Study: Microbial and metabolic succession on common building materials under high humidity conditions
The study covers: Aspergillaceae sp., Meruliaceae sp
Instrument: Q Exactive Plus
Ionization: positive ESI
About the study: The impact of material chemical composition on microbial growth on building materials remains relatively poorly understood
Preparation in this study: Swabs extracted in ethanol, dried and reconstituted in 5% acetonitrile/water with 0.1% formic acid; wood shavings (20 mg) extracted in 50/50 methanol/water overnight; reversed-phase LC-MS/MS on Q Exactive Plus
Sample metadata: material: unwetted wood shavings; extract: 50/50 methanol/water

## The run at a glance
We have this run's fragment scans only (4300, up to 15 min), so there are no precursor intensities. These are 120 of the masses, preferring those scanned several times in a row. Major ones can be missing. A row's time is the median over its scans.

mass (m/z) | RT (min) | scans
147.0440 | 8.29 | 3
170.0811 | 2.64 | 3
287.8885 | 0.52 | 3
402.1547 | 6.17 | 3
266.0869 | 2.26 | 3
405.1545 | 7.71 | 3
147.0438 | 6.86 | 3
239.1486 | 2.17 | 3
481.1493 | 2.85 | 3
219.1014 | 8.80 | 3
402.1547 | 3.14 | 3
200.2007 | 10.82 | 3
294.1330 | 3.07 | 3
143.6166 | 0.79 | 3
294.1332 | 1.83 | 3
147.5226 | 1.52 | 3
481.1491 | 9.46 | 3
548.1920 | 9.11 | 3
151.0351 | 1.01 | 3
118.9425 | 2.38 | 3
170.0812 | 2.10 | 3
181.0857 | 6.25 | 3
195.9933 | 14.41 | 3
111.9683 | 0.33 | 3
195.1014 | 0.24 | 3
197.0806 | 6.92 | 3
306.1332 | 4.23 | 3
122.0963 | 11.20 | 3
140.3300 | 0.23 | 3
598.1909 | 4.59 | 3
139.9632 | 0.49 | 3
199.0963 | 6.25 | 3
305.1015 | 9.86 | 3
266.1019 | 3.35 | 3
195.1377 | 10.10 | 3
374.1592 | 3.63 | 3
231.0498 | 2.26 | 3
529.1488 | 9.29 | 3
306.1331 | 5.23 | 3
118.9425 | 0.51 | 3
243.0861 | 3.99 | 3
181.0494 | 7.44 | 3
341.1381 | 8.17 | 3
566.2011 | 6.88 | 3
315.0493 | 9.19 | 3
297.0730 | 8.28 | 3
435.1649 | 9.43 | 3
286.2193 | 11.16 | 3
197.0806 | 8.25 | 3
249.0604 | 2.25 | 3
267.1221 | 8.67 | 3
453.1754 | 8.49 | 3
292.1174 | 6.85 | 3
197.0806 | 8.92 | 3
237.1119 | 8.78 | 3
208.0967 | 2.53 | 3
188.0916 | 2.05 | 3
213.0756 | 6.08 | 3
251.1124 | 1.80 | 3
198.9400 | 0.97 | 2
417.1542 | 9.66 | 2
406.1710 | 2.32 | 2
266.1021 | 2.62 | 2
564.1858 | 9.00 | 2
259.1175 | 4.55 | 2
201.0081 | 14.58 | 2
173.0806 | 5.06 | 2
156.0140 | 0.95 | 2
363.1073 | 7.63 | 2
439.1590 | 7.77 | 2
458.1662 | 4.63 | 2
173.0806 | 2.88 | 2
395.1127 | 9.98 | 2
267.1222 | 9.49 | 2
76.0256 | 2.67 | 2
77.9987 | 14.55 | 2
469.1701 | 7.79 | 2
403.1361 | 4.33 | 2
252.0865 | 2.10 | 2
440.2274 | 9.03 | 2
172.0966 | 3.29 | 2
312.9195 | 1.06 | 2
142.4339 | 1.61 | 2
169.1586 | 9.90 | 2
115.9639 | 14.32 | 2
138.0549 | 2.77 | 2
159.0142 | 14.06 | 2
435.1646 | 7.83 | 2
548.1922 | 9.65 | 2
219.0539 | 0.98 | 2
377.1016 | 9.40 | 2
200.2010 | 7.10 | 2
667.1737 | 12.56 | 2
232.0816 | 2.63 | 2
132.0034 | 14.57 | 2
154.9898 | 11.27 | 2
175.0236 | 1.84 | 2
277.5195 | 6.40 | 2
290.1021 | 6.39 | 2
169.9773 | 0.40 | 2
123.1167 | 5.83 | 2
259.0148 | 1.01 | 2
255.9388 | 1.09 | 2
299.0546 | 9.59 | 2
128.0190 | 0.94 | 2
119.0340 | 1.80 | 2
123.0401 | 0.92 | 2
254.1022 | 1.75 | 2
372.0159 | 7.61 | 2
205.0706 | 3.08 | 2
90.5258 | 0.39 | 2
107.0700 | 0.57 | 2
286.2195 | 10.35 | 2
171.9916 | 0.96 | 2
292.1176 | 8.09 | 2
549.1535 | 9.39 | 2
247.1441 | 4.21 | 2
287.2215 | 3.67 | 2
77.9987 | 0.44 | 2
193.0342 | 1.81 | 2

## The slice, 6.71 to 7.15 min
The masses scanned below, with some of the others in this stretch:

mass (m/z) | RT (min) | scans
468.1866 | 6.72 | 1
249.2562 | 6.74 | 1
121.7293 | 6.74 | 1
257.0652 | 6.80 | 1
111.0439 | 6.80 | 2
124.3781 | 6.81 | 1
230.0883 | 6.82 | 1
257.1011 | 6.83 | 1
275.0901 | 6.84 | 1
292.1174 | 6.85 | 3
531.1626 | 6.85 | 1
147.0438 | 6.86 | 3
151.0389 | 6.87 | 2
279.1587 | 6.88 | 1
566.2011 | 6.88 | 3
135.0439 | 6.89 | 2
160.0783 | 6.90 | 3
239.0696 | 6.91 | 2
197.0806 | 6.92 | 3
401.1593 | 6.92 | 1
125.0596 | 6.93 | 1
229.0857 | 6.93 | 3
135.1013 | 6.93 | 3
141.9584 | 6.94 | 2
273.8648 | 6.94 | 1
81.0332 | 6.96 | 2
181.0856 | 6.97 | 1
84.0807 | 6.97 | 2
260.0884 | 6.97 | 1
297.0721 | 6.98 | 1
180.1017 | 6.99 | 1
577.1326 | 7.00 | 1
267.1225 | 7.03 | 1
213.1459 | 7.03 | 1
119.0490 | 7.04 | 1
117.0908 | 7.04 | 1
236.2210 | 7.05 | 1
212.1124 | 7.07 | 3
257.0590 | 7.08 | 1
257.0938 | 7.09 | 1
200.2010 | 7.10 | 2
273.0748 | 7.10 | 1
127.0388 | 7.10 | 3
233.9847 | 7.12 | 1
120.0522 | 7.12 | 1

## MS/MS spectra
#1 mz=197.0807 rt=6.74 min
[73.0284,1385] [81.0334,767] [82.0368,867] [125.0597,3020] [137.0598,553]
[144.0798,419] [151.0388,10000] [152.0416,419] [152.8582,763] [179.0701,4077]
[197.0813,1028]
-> Mass differences fit H2O to 179.0701, C2H6O to 151.0388. Tentatively beta-Hydroxypropiovanillone, COc1cc(C(=O)CCO)ccc1O (C10H12O4, [M+H]+). Class: Organooxygen compounds.
Ranked candidates for C10H12O4 [M+H]+:
- beta-Hydroxypropiovanillone, COc1cc(C(=O)CCO)ccc1O (55%)
- 3-hydroxy-1-(3-hydroxy-4-methoxyphenyl)propan-1-one, COc1ccc(C(=O)CCO)cc1O (3%)
- something else (42%)

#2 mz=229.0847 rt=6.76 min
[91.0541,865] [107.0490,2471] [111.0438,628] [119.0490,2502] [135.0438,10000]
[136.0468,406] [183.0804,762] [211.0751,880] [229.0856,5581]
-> The ion is C14H13O3+.

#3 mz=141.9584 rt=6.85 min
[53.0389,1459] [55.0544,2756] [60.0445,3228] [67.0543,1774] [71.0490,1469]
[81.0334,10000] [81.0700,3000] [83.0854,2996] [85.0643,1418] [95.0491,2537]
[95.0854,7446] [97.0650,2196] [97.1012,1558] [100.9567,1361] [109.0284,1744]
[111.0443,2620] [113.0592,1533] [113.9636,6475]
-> Probably not a sample metabolite as such: iron adduct ion, FeC3H4NO2+. This scan alone may not settle the call.

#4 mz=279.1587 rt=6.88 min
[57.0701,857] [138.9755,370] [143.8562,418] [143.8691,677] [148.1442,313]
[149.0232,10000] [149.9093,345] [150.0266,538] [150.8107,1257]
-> Ion C16H23O4+, likely [M+H]+ of C16H22O4; structure open. Class: Benzene and substituted derivatives.
Ranked candidates for C16H22O4 [M+H]+:
- Dibutyl phthalate, CCCCOC(=O)c1ccccc1C(=O)OCCCC (44%)
- Diisobutyl phthalate, CC(C)COC(=O)c1ccccc1C(=O)OCC(C)C (12%)
- Octyl hydrogen phthalate, CCCCCCCCOC(=O)c1ccccc1C(=O)O (4%)
- something else (40%)

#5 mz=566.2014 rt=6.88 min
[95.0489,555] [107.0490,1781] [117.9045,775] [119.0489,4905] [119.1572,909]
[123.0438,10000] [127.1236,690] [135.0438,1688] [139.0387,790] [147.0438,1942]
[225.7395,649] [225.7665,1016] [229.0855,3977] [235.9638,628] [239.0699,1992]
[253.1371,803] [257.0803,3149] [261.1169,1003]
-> Small ions: 139.0387 C7H7O3+, 123.0438 C7H7O2+, 107.0490 C7H7O+, 95.0489 C6H7O+. Candidate ion formulas, none certain: C22H36N3O12S+ 0.49. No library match.

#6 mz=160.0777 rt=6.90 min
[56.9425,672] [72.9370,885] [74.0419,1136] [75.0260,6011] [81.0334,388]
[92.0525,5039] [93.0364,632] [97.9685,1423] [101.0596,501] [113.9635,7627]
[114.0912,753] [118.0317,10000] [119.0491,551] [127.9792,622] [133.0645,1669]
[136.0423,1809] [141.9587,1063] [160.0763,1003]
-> Mass differences fit C3H6 to 118.0317. Small ions: 114.0912 C6H12NO+. Formula: undetermined. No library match.

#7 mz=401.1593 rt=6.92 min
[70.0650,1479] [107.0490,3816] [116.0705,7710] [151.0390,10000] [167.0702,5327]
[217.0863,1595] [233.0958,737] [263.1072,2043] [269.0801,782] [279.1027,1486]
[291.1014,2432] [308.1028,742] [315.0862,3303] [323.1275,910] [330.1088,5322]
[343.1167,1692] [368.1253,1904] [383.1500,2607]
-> Small ions: 167.0702 C9H11O3+, 116.0705 C5H10NO2+, 107.0490 C7H7O+, 70.0650 C4H8N+. Formula: undetermined. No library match.

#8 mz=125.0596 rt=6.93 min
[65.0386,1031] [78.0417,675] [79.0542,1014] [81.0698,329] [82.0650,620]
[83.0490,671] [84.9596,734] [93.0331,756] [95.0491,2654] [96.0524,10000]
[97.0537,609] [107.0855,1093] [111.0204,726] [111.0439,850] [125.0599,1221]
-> Mass differences fit CH2O to 95.0491, CH2O2 to 79.0542, C2H4O2 to 65.0386. The ion is C7H9O2+. Possibly formed in the source.

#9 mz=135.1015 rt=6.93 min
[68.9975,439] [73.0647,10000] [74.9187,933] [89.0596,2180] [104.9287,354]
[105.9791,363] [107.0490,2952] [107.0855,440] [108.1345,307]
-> Mass differences fit C2H6O to 89.0596. Likely 2-(2-Ethoxyethoxy)ethanol, CCOCCOCCO (C6H14O3, [M+H]+). Class: Organooxygen compounds. This scan alone may not settle the call.
Ranked candidates for C6H14O3 [M+H]+:
- 2-(2-Ethoxyethoxy)ethanol, CCOCCOCCO (76%)
- something else (24%)

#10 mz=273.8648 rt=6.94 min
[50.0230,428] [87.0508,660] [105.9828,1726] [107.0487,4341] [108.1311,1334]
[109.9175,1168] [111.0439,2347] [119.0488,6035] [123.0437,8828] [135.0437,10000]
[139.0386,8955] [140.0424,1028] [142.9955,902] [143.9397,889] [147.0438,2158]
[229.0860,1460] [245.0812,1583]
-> Formula: undetermined. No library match.

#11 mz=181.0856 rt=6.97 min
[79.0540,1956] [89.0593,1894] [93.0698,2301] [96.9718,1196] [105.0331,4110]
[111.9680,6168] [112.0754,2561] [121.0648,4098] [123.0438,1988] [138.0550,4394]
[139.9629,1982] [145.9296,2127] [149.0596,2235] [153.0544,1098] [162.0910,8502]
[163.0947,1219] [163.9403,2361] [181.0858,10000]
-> Mass differences fit C2H4 to 153.0544, CH4O to 149.0596, C2H4O2 to 121.0648. Ion formula probably C10H13O3+.

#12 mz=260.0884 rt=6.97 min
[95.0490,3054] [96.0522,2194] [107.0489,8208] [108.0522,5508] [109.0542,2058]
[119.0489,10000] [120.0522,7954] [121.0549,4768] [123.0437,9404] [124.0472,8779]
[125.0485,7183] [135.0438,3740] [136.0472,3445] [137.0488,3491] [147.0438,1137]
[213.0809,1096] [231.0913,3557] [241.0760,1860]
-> Small ions: 123.0437 C7H7O2+, 107.0489 C7H7O+, 95.0490 C6H7O+. Formula: undetermined. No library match.

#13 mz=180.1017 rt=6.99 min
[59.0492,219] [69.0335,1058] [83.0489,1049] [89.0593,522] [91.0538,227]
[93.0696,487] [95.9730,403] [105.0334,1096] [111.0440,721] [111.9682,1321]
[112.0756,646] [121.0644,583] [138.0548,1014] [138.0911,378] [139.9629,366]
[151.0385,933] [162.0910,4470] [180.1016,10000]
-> Ion C10H14NO2+, likely [M+H]+ of C10H13NO2; structure open.

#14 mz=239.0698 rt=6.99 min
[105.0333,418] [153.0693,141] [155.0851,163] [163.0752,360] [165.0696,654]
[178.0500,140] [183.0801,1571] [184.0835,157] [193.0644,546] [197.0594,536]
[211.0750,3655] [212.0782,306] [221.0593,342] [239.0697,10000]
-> Level 3: related to the [M+H]+ ion of 1-Hydroxyanthraquinone, O=C1c2ccccc2C(=O)c2c(O)cccc21, with +CH2 (+14.0157 Da). 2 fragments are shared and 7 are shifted. Formula C15H10O3, [M+H]+. Most simply one more CH2 (methylated form or homolog), position undetermined. The scaffold is a hypothesis.

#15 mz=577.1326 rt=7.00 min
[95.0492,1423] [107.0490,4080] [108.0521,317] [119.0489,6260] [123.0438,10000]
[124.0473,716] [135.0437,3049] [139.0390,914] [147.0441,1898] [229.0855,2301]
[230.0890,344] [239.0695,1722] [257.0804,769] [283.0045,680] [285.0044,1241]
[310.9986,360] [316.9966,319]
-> Small ions: 139.0390 C7H7O3+, 123.0438 C7H7O2+, 107.0490 C7H7O+, 95.0492 C6H7O+. Formula: undetermined. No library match.

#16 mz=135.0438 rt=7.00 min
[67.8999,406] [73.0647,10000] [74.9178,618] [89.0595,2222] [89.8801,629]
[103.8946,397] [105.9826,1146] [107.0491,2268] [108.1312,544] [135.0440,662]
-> Mass differences fit CO to 107.0491. The ion is C8H7O2+. Another ion of the same compound would help confirm this. Some main peaks are unassigned, so the spectrum may be mixed.

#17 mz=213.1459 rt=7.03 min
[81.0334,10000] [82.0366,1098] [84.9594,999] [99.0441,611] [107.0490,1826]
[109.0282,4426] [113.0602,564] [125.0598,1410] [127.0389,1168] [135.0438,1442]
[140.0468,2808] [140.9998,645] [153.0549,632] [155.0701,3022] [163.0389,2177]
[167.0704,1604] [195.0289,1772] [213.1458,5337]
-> The ion is C10H22NaO3+. Another ion of the same compound would help confirm this.

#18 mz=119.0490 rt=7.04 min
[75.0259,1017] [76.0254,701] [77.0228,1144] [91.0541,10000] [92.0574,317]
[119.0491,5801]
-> Mass differences fit CO to 91.0541. Ion C8H7O+, likely [M+H]+ of C8H6O; structure open.
Ranked candidates:
- Phenylacetic acid, O=C(O)Cc1ccccc1 as [M+H-H2O]+ (17%)
- 2-methylbicyclo[4.1.0]hepta-1,3,5-trien-7-one, Cc1cccc2c(=O)c12 as [M+H]+ (3%)
- something else (80%)

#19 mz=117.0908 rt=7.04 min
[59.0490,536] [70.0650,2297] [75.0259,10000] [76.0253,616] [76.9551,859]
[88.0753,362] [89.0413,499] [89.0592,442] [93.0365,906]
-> Small ions: 70.0650 C4H8N+, 59.0490 C3H7O+. Formula: undetermined. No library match.

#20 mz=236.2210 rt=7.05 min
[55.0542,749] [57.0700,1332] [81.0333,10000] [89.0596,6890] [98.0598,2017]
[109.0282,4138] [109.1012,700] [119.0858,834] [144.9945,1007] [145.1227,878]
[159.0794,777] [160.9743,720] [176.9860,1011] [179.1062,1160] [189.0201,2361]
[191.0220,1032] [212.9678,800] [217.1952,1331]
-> Ion formula probably C12H30NO3+.

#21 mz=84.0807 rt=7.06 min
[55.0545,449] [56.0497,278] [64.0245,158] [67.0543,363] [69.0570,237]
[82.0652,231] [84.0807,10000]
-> The ion is C5H10N+.

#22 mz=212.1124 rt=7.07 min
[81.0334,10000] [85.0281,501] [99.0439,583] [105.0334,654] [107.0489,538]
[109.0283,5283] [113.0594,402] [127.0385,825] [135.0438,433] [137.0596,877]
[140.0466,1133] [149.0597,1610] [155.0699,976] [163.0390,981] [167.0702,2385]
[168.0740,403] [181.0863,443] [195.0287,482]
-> Likely Quebrachitol, COC1C(O)C(O)C(O)C(O)C1O or a close isomer (C7H14O6, [M+NH4]+).
Ranked candidates for C7H14O6 [M+NH4]+:
- Quebrachitol, COC1C(O)C(O)C(O)C(O)C1O (36%)
- 5-(hydroperoxymethyl)cyclohexane-1,2,3,5-tetrol, OOCC1(O)CC(O)C(O)C(O)C1 (6%)
- something else (58%)

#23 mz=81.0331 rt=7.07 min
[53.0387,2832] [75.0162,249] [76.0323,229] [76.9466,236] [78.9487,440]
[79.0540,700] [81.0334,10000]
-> Mass differences fit CO to 53.0387. Ion formula probably C5H5O+.

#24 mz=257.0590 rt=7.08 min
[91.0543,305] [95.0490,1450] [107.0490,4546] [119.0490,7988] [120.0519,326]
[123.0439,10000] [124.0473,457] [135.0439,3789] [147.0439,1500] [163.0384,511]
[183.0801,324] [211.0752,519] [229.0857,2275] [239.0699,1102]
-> Ion formula probably C10H13N2O4S+.

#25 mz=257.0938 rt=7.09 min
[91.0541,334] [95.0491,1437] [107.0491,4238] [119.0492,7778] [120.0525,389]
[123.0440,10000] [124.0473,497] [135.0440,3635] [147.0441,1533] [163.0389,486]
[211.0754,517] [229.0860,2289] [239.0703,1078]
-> Small ions: 123.0440 C7H7O2+, 107.0491 C7H7O+, 95.0491 C6H7O+. Candidate ion formulas, none certain: C12H18O4P+ 0.43. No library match.

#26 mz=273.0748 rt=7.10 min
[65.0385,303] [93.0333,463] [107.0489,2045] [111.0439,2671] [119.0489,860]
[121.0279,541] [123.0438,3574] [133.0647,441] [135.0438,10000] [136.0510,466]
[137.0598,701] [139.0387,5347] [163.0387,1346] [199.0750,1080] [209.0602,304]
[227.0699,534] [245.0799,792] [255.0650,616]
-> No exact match. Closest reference: Dihydrodaidzein, O=C1c2ccc(O)cc2OCC1c1ccc(O)cc1 ([M+H]+ 257.0808), shifted by +15.9949 (+O). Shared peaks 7, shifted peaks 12. So [M+H]+ of C15H12O5. Suggests an extra oxygen (hydroxylated or oxidized form). The link is tentative.

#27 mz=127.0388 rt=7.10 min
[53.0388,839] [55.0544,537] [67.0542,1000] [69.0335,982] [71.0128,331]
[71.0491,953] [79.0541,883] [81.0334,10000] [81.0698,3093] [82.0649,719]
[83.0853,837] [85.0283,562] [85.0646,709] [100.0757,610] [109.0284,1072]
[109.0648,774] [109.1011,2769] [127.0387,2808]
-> The ion is C6H7O3+.

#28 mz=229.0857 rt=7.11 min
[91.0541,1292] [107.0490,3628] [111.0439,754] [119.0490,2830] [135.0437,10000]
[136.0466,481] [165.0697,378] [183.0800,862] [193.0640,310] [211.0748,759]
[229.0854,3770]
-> The ion is C14H13O3+. Class: Stilbenes.

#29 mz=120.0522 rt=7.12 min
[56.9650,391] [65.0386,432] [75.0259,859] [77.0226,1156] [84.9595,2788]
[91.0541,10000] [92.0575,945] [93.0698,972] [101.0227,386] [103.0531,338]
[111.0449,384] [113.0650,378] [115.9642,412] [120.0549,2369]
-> Ion formula probably C8H7O+. What was isolated is the M+1 isotope of that ion.

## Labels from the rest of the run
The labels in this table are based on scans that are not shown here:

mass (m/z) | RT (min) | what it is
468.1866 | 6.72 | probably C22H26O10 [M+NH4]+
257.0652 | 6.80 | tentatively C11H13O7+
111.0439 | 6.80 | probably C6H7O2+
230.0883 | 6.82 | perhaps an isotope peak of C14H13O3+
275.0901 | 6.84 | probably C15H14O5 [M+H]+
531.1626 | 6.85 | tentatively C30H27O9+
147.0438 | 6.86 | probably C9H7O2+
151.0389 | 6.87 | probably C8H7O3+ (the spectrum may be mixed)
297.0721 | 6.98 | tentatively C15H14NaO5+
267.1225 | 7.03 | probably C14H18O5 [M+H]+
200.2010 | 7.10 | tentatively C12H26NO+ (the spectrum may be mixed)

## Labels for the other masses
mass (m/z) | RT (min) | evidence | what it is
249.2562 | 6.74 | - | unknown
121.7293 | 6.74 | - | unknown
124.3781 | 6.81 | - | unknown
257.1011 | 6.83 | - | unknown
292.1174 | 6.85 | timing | probably [M+NH4]+ of the molecule that gives 275.0901 (C15H14O5)
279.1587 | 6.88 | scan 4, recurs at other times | probably C16H22O4 [M+H]+ (perhaps background, or a peak's tail)
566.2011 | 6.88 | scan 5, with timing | probably [2M+NH4]+ of the molecule that gives 275.0901 (C15H14O5)
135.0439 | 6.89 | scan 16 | probably C8H7O2+ (the spectrum may be mixed)
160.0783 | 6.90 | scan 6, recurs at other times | unknown (perhaps background, or a peak's tail)
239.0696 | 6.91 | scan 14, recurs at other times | probably C15H10O3 [M+H]+ (perhaps background, or a peak's tail)
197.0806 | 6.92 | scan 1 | tentatively beta-Hydroxypropiovanillone, C10H12O4 [M+H]+
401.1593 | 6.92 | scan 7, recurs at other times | unknown (perhaps background, or a peak's tail)
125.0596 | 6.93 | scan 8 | probably C7H9O2+
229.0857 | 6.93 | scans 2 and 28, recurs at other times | C14H13O3+ (perhaps background, or a peak's tail)
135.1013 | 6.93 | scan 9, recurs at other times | likely 2-(2-Ethoxyethoxy)ethanol, C6H14O3 [M+H]+, usually a lab contaminant (perhaps background, or a peak's tail)
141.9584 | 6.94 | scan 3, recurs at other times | probably an iron adduct ion (perhaps background, or a peak's tail)
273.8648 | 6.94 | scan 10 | unknown
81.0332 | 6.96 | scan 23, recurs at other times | tentatively C5H5O+ (perhaps background, or a peak's tail)
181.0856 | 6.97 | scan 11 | tentatively C10H13O3+
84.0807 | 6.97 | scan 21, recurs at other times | C5H10N+ (perhaps background, or a peak's tail)
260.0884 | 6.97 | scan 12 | unknown
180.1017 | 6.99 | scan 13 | probably C10H13NO2 [M+H]+
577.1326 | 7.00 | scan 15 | unknown
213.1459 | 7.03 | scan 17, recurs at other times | probably C10H22NaO3+ (perhaps background, or a peak's tail)
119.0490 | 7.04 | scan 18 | probably C8H6O [M+H]+
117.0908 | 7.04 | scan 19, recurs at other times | unknown (perhaps background, or a peak's tail)
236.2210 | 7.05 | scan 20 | tentatively C12H30NO3+
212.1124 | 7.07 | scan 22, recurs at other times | likely Quebrachitol or an isomer, C7H14O6 [M+NH4]+ (perhaps background, or a peak's tail)
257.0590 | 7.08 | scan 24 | tentatively C10H13N2O4S+
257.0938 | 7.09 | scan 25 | unknown
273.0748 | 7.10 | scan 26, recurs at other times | probably C15H12O5 [M+H]+ (perhaps background, or a peak's tail)
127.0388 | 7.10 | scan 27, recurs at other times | C6H7O3+ (perhaps background, or a peak's tail)
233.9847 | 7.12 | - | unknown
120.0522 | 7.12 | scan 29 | perhaps an isotope peak of C8H7O+

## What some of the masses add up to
- At 6.84 min, 3 masses probably come from one molecule, C15H14O5: 275.0901 [M+H]+, 292.1174 [M+NH4]+ and 566.2011 [2M+NH4]+.